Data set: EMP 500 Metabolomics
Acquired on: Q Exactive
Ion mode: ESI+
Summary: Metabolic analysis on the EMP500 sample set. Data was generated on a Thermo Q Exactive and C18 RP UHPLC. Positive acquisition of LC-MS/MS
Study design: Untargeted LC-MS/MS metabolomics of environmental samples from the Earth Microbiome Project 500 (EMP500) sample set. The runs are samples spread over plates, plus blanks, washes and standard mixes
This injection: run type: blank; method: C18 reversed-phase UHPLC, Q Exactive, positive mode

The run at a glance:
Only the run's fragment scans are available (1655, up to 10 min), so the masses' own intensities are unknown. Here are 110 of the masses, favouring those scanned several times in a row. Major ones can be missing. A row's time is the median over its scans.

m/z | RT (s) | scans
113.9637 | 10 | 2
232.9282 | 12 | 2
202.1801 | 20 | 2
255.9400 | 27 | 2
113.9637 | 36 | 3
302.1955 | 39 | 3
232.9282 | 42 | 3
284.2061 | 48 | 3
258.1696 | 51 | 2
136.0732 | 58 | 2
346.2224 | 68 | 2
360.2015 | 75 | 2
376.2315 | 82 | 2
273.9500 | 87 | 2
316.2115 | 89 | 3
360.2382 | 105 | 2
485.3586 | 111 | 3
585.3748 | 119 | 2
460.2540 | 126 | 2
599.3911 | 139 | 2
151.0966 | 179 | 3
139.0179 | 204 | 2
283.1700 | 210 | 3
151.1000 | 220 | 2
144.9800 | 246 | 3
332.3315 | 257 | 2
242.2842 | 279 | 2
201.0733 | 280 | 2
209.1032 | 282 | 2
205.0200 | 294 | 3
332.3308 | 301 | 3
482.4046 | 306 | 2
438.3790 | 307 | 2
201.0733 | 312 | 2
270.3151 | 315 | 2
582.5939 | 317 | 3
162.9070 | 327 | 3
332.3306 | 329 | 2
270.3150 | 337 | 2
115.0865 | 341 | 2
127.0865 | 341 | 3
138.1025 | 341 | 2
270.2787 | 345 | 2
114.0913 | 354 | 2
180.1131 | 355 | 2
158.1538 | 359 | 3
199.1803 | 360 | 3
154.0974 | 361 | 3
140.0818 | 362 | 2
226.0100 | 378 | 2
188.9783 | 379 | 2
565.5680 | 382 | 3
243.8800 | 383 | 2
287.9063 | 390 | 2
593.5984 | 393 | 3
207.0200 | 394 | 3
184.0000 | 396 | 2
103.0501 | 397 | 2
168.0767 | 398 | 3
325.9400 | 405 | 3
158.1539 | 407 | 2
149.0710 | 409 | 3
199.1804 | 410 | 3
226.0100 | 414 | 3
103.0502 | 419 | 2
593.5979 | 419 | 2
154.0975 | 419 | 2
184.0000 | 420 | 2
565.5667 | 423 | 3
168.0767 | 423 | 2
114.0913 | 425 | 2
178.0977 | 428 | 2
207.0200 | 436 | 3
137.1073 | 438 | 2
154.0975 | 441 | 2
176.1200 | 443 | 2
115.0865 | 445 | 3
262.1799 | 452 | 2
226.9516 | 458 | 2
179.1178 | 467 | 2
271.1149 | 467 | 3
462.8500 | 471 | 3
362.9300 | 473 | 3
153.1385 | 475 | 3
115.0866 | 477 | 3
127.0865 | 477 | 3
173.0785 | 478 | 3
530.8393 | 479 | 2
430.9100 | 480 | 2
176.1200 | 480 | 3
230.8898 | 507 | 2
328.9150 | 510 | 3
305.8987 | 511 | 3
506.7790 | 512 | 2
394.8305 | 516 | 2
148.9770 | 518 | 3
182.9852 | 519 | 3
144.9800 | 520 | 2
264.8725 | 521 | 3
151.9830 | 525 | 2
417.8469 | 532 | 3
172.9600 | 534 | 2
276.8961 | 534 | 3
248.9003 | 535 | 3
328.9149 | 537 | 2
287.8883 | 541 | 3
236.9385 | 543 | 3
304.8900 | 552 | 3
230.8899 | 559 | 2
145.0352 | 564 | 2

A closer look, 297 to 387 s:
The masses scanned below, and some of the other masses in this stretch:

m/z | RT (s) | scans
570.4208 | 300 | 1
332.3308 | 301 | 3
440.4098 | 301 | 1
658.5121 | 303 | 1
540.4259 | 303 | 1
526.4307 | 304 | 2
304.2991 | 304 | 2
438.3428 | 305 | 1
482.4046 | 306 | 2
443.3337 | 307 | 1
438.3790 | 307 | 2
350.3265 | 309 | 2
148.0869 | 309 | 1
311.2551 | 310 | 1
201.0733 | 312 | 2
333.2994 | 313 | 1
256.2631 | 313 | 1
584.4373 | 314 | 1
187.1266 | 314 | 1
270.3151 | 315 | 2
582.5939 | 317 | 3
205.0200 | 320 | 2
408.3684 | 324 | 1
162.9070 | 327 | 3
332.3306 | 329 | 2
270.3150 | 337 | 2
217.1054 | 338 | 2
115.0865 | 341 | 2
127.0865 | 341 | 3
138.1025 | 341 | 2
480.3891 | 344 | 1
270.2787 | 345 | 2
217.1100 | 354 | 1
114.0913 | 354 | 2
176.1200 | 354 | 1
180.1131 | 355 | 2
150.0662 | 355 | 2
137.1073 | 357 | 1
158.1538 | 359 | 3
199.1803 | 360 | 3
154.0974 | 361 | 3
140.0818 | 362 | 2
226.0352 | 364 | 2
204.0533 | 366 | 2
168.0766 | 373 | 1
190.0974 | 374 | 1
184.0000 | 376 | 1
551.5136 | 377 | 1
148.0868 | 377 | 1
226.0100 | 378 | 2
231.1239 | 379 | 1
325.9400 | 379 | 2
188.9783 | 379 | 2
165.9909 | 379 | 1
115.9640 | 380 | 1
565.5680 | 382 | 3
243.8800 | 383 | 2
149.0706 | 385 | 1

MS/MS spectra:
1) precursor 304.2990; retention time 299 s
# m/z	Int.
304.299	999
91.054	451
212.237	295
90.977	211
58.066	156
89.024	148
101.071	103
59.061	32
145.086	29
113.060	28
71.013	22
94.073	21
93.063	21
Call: [M]+ of C21H38N; probably Benzododecinium, CCCCCCCCCCCC[N+](C)(C)Cc1ccccc1 or a near isomer.
Fragment ions:
- 304.299 = C21H38N+ precursor
- 212.237 = C14H30N+ (loss of C7H8)
- 91.054 = C7H7+
- 58.066 = C3H8N+

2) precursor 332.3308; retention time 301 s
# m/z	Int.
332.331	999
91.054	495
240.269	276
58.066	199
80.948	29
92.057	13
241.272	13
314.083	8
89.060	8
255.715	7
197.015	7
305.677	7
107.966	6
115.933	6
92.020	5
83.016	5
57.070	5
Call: [M]+ of C23H42N; probably Benzyl-dimethyl-tetradecylammonium, CCCCCCCCCCCCCC[N+](C)(C)Cc1ccccc1 or a near isomer.
Fragment ions:
- 332.331 = C23H42N+ precursor
- 240.269 = C16H34N+ (loss of C7H8)
- 91.054 = C7H7+
- 58.066 = C3H8N+

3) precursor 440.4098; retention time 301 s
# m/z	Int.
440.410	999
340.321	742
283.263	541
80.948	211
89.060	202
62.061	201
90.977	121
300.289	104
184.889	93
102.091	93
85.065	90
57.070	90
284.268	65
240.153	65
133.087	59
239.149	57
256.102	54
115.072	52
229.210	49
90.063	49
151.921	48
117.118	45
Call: Tentative composition C27H54NO3+.
Fragment ions:
- 440.410 = C27H54NO3+ precursor
- 340.321 = C21H42NO2+
- 300.289 = C18H38NO2+
- 283.263 = C18H35O2+
- 102.091 = C5H12NO+
- 85.065 = C5H9O+
- 62.061 = C2H8NO+
- 57.070 = C4H9+

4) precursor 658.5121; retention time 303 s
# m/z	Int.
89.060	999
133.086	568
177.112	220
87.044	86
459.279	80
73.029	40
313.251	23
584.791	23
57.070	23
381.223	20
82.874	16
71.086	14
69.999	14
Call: Likely formula C33H68O11 ([M+NH4]+, ion C33H72NO11+).
Fragment ions:
- 459.279 = C20H43O11+
- 177.112 = C8H17O4+
- 133.086 = C6H13O3+
- 89.060 = C4H9O2+
- 87.044 = C4H7O2+
- 73.029 = C3H5O2+
Chance of each structure for C33H68O11 [M+NH4]+:
- C13-Alcohol-10-ethoxylate, CCCCCCCCCCCCCOCCOCCOCCOCCOCCOCCOCCOCCOCCOCCO: 0.23
- CCCCCCCCCCCC(C)OCCOCCOCCOCCOCCOCCOCCOCCOCCOCCO: 0.20
- CC(C)CCCCCCCCCCOCCOCCOCCOCCOCCOCCOCCOCCOCCOCCO: 0.05
- something else: 0.52

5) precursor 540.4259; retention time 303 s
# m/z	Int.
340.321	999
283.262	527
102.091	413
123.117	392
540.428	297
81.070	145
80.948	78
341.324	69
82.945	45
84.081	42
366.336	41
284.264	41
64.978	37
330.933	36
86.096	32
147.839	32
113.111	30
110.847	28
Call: Likely formula C31H57NO6 ([M+H]+, ion C31H58NO6+). Class: Fatty Acyls.
Fragment ions:
- 540.428 = C31H58NO6+ precursor
- 366.336 = C23H44NO2+
- 340.321 = C21H42NO2+
- 123.117 = C9H15+
- 102.091 = C5H12NO+
- 84.081 = C5H10N+
- 81.070 = C6H9+
Chance of each structure for C31H57NO6 [M+H]+:
- CCCCCCCCCCCCCCCC(=O)OCCN1C(C)(C)CC(OC(=O)CCC(=O)O)CC1(C)C (in silico): 0.23
- something else: 0.77

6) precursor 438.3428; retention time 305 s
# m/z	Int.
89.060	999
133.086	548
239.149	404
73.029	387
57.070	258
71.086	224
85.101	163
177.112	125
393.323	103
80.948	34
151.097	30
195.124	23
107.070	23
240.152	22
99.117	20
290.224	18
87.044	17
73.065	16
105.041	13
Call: Likely formula C22H44O7 ([M+NH4]+, ion C22H48NO7+). Class: Carboxylic acids and derivatives.
Fragment ions:
- 393.323 = C21H45O6+ (loss of CH3NO)
- 239.149 = C10H23O6+
- 177.112 = C8H17O4+
- 133.086 = C6H13O3+
- 89.060 = C4H9O2+
- 85.101 = C6H13+
- 73.029 = C3H5O2+
- 71.086 = C5H11+
- 57.070 = C4H9+

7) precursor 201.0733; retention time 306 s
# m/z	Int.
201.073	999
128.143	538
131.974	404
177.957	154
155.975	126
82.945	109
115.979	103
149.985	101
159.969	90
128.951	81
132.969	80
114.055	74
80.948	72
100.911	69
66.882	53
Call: Reads as inorganic or metal-containing ion.

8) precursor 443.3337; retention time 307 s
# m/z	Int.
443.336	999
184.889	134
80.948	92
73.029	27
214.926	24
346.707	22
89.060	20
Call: Low-mass fragments fit 89.060 C4H9O2+, 73.029 C3H5O2+. Commonly read as 89.060 (polyethylene glycol unit), though other structures fit.

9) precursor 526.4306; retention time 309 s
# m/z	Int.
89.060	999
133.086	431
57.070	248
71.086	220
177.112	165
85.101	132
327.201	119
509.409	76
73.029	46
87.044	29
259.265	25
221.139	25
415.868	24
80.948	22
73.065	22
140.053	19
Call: [M+NH4]+ of C27H56O8; probably CCCCCCCCCCCCCOCCOCCOCCOCCOCCOCCOCCO or a near isomer.
Fragment ions:
- 327.201 = C14H31O8+
- 85.101 = C6H13+
- 73.029 = C3H5O2+
- 71.086 = C5H11+
- 57.070 = C4H9+

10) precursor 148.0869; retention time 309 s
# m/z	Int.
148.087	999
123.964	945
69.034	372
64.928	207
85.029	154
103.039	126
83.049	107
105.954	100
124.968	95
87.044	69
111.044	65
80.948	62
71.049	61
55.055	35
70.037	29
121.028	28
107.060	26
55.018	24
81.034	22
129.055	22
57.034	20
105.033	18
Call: Composition C8H10N3+; not identified further. This scan alone may not settle the call. Some main peaks are unassigned, so the spectrum may be mixed.

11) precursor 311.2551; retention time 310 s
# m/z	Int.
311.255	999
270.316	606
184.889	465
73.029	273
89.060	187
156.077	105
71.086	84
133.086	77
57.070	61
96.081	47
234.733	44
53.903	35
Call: Low-mass fragments fit 133.086 C6H13O3+, 96.081 C6H10N+, 89.060 C4H9O2+, 73.029 C3H5O2+, 71.086 C5H11+, 57.070 C4H9+. Commonly read as 89.060 (polyethylene glycol unit), though other structures fit.

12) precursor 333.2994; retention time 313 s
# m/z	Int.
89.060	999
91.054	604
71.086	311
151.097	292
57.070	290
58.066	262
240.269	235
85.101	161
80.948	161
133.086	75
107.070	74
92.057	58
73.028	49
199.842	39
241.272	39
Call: Tentatively 2-[2-(2-tridecoxyethoxy)ethoxy]ethanol, CCCCCCCCCCCCCOCCOCCOCCO or a related isomer (C19H40O4, [M+H]+). Class: Organooxygen compounds.
Fragment ions:
- 151.097 = C6H15O4+
- 107.070 = C4H11O3+
- 91.054 = C7H7+
- 85.101 = C6H13+
- 73.028 = C3H5O2+
- 71.086 = C5H11+
- 57.070 = C4H9+

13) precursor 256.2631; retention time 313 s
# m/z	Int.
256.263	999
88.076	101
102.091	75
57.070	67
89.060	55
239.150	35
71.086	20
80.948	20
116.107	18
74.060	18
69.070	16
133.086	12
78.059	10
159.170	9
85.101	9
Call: [M+H]+ of C16H33NO; probably Palmitamide, CCCCCCCCCCCCCCCC(N)=O or a near isomer.
Fragment ions:
- 256.263 = C16H34NO+ precursor
- 116.107 = C6H14NO+
- 102.091 = C5H12NO+
- 88.076 = C4H10NO+
- 85.101 = C6H13+
- 74.060 = C3H8NO+
- 71.086 = C5H11+
- 69.070 = C5H9+
- 57.070 = C4H9+

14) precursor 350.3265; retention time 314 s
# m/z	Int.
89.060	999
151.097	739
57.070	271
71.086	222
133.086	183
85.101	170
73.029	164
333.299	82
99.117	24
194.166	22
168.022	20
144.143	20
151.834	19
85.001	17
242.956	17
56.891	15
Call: Appears at about the same time as scan 12, and the two masses fit one molecule, C19H40O4, as [M+H]+ there and [M+NH4]+ here. Tentatively 2-[2-(2-tridecoxyethoxy)ethoxy]ethanol, CCCCCCCCCCCCCOCCOCCOCCO or a related isomer (C19H40O4, [M+NH4]+).
Fragment ions:
- 333.299 = C19H41O4+ (loss of NH3)
- 151.097 = C6H15O4+
- 85.101 = C6H13+
- 73.029 = C3H5O2+
- 71.086 = C5H11+
- 57.070 = C4H9+

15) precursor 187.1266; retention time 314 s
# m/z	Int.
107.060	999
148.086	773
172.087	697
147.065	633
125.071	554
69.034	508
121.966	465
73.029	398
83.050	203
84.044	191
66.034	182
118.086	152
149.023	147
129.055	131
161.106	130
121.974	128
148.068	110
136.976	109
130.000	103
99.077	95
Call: Composition C9H19N2S+; not identified further. This scan alone may not settle the call. Some main peaks are unassigned, so the spectrum may be mixed.

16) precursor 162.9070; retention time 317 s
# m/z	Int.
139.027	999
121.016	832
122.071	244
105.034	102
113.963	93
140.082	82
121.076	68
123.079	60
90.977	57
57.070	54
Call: Unassigned.

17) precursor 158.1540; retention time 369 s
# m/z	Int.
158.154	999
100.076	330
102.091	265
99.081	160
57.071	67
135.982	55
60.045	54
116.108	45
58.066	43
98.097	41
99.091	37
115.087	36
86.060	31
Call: Likely formula C9H19NO ([M+H]+, ion C9H20NO+).
Fragment ions:
- 158.154 = C9H20NO+ precursor
- 116.108 = C6H14NO+ (loss of C3H6)
- 102.091 = C5H12NO+ (loss of C4H8)
- 100.076 = C5H10NO+ (loss of C4H10)
- 99.081 = C6H11O+ (loss of C3H9N)
- 98.097 = C6H12N+ (loss of C3H8O)
- 86.060 = C4H8NO+ (loss of C5H12)
- 60.045 = C2H6NO+ (loss of C7H14)
- 58.066 = C3H8N+
- 57.071 = C4H9+
Chance of each structure for C9H19NO [M+H]+:
- N,N-dibutylformamide, CCCCN(C=O)CCCC: 0.08
- N-heptylacetamide, CCCCCCCNC(C)=O: 0.05
- 3-methyl-N-propylpentanamide, CCCNC(=O)CC(C)CC: 0.05
- something else: 0.82

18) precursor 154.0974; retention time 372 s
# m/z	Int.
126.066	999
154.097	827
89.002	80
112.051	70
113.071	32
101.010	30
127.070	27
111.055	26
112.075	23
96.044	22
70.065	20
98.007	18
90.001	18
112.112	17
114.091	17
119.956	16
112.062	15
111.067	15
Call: Composition C7H12N3O+; not identified further.
Fragment ions:
- 154.097 = C7H12N3O+ precursor
- 126.066 = C5H8N3O+ (loss of C2H4)
- 112.051 = C4H6N3O+ (loss of C3H6)

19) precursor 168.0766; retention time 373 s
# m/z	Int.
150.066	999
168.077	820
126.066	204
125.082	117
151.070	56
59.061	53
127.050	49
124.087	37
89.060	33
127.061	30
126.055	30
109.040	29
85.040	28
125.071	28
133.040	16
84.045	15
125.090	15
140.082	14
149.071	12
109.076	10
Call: Likely formula C7H9N3O2 ([M+H]+, ion C7H10N3O2+).
Fragment ions:
- 168.077 = C7H10N3O2+ precursor
- 150.066 = C7H8N3O+ (loss of H2O)
- 127.050 = C5H7N2O2+ (loss of C2H3N)
- 126.066 = C5H8N3O+ (loss of C2H2O)
- 59.061 = C2H7N2+
Chance of each structure for C7H9N3O2 [M+H]+:
- N-(6-methoxypyrimidin-4-yl)acetamide, COc1cc(NC(C)=O)ncn1: 0.06
- CC(=O)c1c(N)nc(C)[nH]c1=O (in silico): 0.04
- N-(2-methyl-6-oxo-1H-pyrimidin-4-yl)acetamide, CC(=O)Nc1cc(=O)[nH]c(C)n1 (in silico): 0.03
- something else: 0.87

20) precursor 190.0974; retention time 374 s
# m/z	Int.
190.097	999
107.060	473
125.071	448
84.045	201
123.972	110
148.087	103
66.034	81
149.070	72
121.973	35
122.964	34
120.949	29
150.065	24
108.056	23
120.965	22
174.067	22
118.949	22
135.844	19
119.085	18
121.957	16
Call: Likely formula C10H11N3O ([M+H]+, ion C10H12N3O+).
Fragment ions:
- 190.097 = C10H12N3O+ precursor
- 150.065 = C7H8N3O+ (loss of C3H4)
- 149.070 = C8H9N2O+ (loss of C2H3N)
- 148.087 = C8H10N3+ (loss of C2H2O)
- 125.071 = C6H9N2O+ (loss of C4H3N)
- 108.056 = C5H6N3+ (loss of C5H6O)
- 107.060 = C6H7N2+ (loss of C4H5NO)
- 84.045 = C4H6NO+
- 66.034 = C4H4N+
Chance of each structure for C10H11N3O [M+H]+:
- Cc1cc(C)n2c(=O)cc(C)nc2n1 (in silico): 0.20
- something else: 0.80

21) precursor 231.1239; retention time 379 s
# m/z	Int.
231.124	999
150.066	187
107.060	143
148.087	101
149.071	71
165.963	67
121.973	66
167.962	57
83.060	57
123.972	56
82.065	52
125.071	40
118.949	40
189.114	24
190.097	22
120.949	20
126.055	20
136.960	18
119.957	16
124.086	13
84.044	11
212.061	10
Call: Likely formula C12H14N4O ([M+H]+, ion C12H15N4O+).
Fragment ions:
- 231.124 = C12H15N4O+ precursor
- 190.097 = C10H12N3O+ (loss of C2H3N)
- 189.114 = C10H13N4+ (loss of C2H2O)
- 150.066 = C7H8N3O+ (loss of C5H7N)
- 149.071 = C8H9N2O+ (loss of C4H6N2)
- 148.087 = C8H10N3+ (loss of C4H5NO)
- 126.055 = C4H6N4O+•
- 125.071 = C6H9N2O+
- 124.086 = C6H10N3+
- 107.060 = C6H7N2+
- 84.044 = C4H6NO+
- 83.060 = C4H7N2+
- 82.065 = C5H8N+
Chance of each structure for C12H14N4O [M+H]+:
- Cc1cc(-n2c(C)nc(C)cc2=O)nc(C)n1 (in silico): 0.06
- Cc1cc(N2N=C(C3CC3)CC2=O)nc(C)n1: 0.04
- something else: 0.90

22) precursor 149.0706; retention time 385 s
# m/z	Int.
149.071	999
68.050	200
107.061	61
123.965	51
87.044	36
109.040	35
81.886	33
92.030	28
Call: Composition C8H9N2O+; not identified further.
Fragment ions:
- 149.071 = C8H9N2O+ precursor
- 109.040 = C5H5N2O+ (loss of C3H4)
- 107.061 = C6H7N2+ (loss of C2H2O)
- 68.050 = C4H6N+ (loss of C4H3NO)
Chance of each structure for C8H8N2O [M+H]+:
- N-prop-2-ynyl-1H-pyrrole-2-carboxamide, C#CCNC(=O)c1ccc[nH]1: 0.13
- something else: 0.87

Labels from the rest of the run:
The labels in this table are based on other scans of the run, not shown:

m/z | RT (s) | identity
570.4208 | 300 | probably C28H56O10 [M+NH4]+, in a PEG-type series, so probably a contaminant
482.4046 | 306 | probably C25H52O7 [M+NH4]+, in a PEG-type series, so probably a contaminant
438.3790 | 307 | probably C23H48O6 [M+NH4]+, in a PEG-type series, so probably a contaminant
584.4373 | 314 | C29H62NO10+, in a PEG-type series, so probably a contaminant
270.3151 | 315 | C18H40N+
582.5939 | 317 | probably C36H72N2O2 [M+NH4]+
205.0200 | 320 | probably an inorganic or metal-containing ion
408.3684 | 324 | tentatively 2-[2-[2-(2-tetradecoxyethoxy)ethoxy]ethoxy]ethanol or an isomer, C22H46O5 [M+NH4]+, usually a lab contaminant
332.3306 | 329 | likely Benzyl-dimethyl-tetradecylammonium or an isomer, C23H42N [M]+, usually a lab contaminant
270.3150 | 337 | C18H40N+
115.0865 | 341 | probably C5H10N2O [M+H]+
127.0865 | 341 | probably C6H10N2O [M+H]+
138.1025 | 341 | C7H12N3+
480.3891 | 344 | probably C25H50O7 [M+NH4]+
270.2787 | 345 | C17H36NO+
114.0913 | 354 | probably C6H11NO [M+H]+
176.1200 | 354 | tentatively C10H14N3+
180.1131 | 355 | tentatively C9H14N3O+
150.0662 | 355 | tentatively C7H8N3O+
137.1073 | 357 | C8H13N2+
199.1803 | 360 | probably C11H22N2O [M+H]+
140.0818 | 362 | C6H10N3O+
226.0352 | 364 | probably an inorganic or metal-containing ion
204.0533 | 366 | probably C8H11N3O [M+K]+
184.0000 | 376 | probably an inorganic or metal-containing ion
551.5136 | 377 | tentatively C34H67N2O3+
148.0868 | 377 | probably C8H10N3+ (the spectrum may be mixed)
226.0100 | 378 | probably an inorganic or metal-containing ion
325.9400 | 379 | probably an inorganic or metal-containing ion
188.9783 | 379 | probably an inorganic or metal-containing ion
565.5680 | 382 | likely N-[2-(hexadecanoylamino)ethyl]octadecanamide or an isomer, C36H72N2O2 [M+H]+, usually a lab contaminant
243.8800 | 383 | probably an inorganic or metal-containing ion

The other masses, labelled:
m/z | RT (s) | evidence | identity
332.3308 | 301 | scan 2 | likely Benzyl-dimethyl-tetradecylammonium or an isomer, C23H42N [M]+, usually a lab contaminant
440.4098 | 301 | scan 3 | tentatively C27H54NO3+
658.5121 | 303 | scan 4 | probably C33H68O11 [M+NH4]+
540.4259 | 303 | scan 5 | probably C31H57NO6 [M+H]+
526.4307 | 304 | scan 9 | likely CCCCCCCCCCCCCOCCOCCOCCOCCOCCOCCOCCO or an isomer, C27H56O8 [M+NH4]+, usually a lab contaminant
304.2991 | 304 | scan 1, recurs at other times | likely Benzododecinium or an isomer, C21H38N [M]+, usually a lab contaminant (perhaps background, or a peak's tail)
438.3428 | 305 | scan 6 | probably C22H44O7 [M+NH4]+, in a PEG-type series, so probably a contaminant
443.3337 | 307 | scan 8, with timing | probably [M+Na]+ of the molecule that gives 438.3790 (C23H48O6), in a PEG-type series, so probably a contaminant
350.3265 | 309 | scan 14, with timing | probably [M+NH4]+ of the molecule that gives 333.2994 (tentatively 2-[2-(2-tridecoxyethoxy)ethoxy]ethanol or an isomer), usually a lab contaminant
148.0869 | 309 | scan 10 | probably C8H10N3+ (the spectrum may be mixed)
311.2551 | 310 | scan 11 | unknown
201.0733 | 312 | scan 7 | probably an inorganic or metal-containing ion
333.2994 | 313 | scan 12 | tentatively 2-[2-(2-tridecoxyethoxy)ethoxy]ethanol or an isomer, C19H40O4 [M+H]+, usually a lab contaminant
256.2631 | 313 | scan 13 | likely Palmitamide or an isomer, C16H33NO [M+H]+, usually a lab contaminant
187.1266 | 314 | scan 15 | probably C9H19N2S+ (the spectrum may be mixed)
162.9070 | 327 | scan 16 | unknown
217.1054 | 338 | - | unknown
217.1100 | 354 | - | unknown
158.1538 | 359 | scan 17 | probably C9H19NO [M+H]+
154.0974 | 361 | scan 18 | C7H12N3O+
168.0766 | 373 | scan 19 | probably C7H9N3O2 [M+H]+
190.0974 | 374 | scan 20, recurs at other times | probably C10H11N3O [M+H]+ (perhaps background, or a peak's tail)
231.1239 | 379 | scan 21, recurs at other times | probably C12H14N4O [M+H]+ (perhaps background, or a peak's tail)
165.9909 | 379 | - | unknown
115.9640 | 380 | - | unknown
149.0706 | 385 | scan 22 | C8H9N2O+

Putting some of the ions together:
- At 307 s, 2 masses probably come from one molecule, C23H48O6, in a PEG-type series, so probably a contaminant: 438.3790 [M+NH4]+ and 443.3337 [M+Na]+.
- At 313 s, 2 masses probably come from one molecule, tentatively 2-[2-(2-tridecoxyethoxy)ethoxy]ethanol or an isomer (C19H40O4), usually a lab contaminant: 333.2994 [M+H]+ and 350.3265 [M+NH4]+.